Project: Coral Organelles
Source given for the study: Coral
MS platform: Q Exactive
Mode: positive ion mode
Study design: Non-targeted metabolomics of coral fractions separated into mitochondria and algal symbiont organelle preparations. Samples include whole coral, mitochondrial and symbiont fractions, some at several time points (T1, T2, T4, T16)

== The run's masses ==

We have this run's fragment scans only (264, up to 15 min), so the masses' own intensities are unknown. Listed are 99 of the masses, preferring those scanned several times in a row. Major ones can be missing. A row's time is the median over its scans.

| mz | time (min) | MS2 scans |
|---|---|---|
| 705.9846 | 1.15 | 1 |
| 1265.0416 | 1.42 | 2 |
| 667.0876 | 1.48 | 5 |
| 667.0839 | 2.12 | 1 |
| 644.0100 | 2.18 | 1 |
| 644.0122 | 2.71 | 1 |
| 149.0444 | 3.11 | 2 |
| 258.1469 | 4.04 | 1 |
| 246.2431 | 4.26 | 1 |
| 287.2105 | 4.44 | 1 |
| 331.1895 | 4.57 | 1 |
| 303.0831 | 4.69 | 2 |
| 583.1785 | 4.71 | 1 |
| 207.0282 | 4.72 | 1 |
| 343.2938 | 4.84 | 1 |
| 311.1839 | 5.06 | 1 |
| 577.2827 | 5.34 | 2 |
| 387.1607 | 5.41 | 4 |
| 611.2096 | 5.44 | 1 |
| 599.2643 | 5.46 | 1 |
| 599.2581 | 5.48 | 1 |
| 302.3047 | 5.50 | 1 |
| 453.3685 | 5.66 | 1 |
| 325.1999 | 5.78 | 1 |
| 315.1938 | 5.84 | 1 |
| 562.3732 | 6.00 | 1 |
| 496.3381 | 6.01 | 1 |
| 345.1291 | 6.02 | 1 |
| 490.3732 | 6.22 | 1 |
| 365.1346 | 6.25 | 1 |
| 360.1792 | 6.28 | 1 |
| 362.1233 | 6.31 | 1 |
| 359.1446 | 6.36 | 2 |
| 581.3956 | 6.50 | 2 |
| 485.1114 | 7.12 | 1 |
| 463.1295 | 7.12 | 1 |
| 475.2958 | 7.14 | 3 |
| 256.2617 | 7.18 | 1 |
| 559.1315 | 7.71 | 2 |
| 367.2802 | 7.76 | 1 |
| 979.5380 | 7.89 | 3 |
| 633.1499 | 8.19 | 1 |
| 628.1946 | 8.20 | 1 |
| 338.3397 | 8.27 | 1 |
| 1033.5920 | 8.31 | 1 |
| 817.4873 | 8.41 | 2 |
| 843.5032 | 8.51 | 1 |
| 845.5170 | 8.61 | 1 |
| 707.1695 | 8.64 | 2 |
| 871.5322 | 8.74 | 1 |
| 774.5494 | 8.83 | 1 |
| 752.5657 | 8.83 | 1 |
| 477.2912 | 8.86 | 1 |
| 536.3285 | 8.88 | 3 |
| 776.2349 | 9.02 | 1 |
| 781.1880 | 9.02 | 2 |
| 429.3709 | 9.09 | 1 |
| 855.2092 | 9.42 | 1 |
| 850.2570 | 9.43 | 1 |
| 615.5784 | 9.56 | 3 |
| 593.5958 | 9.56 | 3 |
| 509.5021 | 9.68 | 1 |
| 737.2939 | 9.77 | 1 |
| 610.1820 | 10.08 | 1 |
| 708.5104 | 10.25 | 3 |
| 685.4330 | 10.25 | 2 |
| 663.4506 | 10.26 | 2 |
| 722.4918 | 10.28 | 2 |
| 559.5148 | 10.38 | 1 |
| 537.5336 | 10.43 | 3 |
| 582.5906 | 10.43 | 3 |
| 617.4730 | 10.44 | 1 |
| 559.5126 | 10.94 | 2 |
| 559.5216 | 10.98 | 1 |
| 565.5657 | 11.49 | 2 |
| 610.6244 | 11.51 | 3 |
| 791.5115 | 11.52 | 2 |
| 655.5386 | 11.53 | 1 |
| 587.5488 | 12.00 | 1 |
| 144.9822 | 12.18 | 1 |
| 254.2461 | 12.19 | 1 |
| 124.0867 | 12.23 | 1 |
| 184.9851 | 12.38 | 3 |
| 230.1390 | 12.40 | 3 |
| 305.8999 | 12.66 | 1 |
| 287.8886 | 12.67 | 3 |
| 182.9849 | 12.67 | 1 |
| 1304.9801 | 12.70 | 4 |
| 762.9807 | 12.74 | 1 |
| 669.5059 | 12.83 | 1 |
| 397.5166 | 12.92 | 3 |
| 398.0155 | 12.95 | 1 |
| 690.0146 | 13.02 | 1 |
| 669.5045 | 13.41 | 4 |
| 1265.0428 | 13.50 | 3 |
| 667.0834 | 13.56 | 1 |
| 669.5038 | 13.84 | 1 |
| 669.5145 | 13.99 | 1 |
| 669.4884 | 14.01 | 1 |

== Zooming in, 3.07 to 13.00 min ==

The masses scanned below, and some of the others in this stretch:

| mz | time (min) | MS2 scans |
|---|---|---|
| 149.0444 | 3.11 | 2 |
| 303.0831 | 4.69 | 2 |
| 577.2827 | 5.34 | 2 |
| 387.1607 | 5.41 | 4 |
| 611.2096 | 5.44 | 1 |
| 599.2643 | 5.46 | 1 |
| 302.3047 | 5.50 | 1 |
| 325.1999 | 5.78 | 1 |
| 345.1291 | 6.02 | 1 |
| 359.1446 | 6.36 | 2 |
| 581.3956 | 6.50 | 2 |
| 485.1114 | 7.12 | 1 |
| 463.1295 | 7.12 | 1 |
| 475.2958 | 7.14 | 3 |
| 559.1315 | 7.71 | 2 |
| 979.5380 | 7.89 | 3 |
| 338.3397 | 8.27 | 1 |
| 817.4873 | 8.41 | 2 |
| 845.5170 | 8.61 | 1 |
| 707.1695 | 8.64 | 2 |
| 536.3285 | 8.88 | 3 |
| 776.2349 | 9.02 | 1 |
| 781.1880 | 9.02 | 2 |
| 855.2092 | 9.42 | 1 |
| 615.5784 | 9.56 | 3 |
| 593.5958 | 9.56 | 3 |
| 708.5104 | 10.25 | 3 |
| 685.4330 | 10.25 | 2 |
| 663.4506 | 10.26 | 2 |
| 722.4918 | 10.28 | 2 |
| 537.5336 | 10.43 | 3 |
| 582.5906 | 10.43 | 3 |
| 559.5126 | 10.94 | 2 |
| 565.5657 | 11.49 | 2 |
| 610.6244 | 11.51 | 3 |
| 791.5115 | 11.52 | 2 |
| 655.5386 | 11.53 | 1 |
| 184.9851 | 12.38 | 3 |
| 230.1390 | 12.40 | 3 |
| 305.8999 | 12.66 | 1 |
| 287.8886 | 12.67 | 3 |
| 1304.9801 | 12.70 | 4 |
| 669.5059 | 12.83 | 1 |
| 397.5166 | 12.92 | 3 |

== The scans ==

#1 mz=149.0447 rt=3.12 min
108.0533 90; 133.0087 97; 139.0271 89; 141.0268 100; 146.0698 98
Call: Tentative composition C5H9O5+. Much of the strong signal is not assigned to this ion.

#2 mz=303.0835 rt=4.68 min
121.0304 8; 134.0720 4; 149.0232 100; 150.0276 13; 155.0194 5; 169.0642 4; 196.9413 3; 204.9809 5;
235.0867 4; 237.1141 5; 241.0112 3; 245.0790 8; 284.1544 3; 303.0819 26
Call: Tentative composition C14H16NaO6+. A better scan would help confirm this.
Fragment ions:
303.0819 = precursor
245.0790 = C12H14NaO4+ (C2H2O2 lost)
149.0232 = C8H5O3+

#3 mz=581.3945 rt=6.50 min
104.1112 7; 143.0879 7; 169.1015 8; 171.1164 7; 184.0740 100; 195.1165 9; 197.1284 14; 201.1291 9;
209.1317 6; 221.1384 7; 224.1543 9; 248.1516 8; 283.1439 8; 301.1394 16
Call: Fragments with one fitting formula: 171.1164 C13H15+, 169.1015 C13H13+.

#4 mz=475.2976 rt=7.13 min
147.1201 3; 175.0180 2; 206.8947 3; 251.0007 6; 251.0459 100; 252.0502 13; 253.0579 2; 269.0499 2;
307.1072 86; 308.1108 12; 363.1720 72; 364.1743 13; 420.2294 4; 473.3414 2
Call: The ion is C28H44O4P+. A better scan would help confirm this.

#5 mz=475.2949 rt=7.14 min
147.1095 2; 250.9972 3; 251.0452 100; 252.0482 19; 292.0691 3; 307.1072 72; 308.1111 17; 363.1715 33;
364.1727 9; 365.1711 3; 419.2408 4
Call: Tentative formulas, best first: C30H39N2O3+ 0.09.

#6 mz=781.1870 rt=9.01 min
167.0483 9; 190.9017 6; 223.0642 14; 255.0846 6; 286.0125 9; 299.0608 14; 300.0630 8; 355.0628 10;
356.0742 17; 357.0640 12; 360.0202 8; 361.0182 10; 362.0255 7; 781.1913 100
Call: Reads as siloxane background ion. A better scan would help confirm this.

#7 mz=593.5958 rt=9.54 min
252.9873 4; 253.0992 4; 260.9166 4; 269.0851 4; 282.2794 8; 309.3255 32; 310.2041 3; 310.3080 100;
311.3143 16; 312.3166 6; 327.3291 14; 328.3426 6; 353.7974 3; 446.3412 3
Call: Tentative composition C38H77N2O2+. A better scan would help confirm this.

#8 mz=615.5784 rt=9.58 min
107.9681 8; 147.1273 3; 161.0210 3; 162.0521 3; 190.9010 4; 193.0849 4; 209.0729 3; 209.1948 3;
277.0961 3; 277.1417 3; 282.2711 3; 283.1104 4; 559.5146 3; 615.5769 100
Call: The ion is C38H76N2NaO2+. This ion alone may not settle the call.

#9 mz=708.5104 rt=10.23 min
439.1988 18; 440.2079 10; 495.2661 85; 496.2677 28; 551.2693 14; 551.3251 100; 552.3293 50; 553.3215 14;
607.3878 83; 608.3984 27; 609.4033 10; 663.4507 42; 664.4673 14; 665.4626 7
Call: Tentative formulas, best first: C46H66N3O3+ 0.11. Neutral losses: C2H7N to 663.4507.

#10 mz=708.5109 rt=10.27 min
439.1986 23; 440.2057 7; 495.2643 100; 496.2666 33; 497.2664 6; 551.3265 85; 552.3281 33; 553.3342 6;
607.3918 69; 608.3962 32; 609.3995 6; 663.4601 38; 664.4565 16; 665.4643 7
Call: Tentative formulas, best first: C46H66N3O3+ 0.12.

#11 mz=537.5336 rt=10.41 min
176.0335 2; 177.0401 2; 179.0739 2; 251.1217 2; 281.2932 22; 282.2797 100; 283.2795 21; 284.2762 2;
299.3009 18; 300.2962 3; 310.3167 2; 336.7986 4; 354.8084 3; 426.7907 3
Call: [M+H]+ of C34H68N2O2; a weak lead is N-[2-(hexadecanoylamino)ethyl]hexadecanamide, CCCCCCCCCCCCCCCC(=O)NCCNC(=O)CCCCCCCCCCCCCCC or something close to it.
Fragment ions:
282.2797 = C18H36NO+

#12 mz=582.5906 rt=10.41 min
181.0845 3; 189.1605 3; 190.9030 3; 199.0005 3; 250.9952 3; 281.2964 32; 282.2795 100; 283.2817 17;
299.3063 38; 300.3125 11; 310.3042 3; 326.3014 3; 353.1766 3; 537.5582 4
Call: [M+NH4]+ of C36H72N2O2; a weak lead is N-[2-(hexadecanoylamino)ethyl]octadecanamide, CCCCCCCCCCCCCCCCCC(=O)NCCNC(=O)CCCCCCCCCCCCCCC or something close to it.
Fragment ions:
299.3063 = C18H39N2O+
282.2795 = C18H36NO+
281.2964 = C18H37N2+

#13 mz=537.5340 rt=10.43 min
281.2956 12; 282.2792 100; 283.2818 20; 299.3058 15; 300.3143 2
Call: [M+H]+ of C34H68N2O2; a weak lead is N-[2-(hexadecanoylamino)ethyl]hexadecanamide, CCCCCCCCCCCCCCCC(=O)NCCNC(=O)CCCCCCCCCCCCCCC or something close to it.
Fragment ions:
299.3058 = C18H39N2O+
282.2792 = C18H36NO+
281.2956 = C18H37N2+

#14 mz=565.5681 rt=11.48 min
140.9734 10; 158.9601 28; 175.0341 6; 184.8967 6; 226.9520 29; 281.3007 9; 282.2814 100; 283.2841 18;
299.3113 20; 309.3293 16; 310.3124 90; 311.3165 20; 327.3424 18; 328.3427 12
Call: The ion is C36H73N2O2+. A better scan would help confirm this.

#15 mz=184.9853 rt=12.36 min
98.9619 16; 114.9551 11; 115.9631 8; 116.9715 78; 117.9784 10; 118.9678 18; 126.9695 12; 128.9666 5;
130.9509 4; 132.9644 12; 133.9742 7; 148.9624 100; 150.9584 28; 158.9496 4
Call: Reads as inorganic or metal-containing ion.

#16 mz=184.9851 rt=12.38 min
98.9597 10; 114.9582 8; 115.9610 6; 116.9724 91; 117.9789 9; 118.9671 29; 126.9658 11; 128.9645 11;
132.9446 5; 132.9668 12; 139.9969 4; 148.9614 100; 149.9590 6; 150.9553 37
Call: Reads as inorganic or metal-containing ion.

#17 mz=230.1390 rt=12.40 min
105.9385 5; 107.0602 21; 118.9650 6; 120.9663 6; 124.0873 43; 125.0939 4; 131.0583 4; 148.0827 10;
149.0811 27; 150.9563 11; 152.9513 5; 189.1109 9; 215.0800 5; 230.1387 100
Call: Tentative composition C11H20NO4+. A better scan would help confirm this.

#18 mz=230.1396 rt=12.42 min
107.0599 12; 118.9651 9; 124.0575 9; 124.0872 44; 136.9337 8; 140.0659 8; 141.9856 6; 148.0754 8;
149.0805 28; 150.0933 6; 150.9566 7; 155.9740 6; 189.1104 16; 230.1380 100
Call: Fragments with one fitting formula: 124.0872 C6H10N3+, 107.0599 C6H7N2+.

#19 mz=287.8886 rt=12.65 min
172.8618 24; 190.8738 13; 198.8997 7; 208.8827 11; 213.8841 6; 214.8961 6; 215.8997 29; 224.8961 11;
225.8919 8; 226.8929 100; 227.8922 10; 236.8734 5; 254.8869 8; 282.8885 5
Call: Reads as inorganic or metal-containing ion.

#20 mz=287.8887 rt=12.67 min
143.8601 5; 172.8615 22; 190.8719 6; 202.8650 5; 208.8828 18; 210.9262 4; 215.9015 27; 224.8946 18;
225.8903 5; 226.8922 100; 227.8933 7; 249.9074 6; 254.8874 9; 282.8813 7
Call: Reads as inorganic or metal-containing ion.

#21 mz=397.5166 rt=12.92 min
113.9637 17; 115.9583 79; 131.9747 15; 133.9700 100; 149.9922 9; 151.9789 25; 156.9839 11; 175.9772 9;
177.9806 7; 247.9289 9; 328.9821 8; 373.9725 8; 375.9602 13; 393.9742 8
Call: Reads as inorganic or metal-containing ion.

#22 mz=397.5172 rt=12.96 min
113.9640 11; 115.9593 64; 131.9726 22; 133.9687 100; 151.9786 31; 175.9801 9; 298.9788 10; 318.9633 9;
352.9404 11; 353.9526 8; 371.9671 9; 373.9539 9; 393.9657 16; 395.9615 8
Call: Reads as inorganic or metal-containing ion.

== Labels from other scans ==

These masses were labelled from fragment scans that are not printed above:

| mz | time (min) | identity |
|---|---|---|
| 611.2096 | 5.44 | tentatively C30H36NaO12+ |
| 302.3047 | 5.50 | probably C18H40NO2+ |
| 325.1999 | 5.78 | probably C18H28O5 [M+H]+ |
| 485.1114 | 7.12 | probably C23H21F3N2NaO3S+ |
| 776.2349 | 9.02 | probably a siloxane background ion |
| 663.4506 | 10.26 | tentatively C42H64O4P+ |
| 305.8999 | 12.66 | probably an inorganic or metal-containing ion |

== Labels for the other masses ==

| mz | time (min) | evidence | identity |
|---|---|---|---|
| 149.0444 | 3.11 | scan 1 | tentatively C5H9O5+ (the spectrum may be mixed) |
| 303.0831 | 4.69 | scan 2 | tentatively C14H16NaO6+ |
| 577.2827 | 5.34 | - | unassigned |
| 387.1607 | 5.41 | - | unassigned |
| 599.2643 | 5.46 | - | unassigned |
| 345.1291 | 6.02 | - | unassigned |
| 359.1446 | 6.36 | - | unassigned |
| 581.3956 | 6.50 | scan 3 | unassigned |
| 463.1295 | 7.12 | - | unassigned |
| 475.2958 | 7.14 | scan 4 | probably C28H44O4P+ |
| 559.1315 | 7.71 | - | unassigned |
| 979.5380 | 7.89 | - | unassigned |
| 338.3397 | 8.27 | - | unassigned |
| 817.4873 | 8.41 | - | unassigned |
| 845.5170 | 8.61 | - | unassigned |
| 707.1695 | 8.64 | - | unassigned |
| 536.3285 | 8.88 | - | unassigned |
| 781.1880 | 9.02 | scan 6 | probably a siloxane background ion |
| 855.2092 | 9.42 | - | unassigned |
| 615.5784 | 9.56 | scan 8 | probably C38H76N2NaO2+ |
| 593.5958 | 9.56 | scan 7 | tentatively C38H77N2O2+ |
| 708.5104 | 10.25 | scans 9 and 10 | unassigned |
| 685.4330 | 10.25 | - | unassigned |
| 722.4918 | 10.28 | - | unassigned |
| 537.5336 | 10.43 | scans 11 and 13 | tentatively N-[2-(hexadecanoylamino)ethyl]hexadecanamide or an isomer, C34H68N2O2 [M+H]+, usually a lab contaminant |
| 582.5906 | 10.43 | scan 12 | tentatively N-[2-(hexadecanoylamino)ethyl]octadecanamide or an isomer, C36H72N2O2 [M+NH4]+, usually a lab contaminant |
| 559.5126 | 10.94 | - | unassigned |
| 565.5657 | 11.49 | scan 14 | probably C36H73N2O2+ |
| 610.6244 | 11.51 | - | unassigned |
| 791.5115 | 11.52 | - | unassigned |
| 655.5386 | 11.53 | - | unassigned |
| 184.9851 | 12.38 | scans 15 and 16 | probably an inorganic or metal-containing ion |
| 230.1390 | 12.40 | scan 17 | tentatively C11H20NO4+ |
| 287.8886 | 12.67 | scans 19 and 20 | probably an inorganic or metal-containing ion |
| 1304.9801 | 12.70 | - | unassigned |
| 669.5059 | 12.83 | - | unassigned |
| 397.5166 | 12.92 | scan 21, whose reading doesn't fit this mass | unassigned |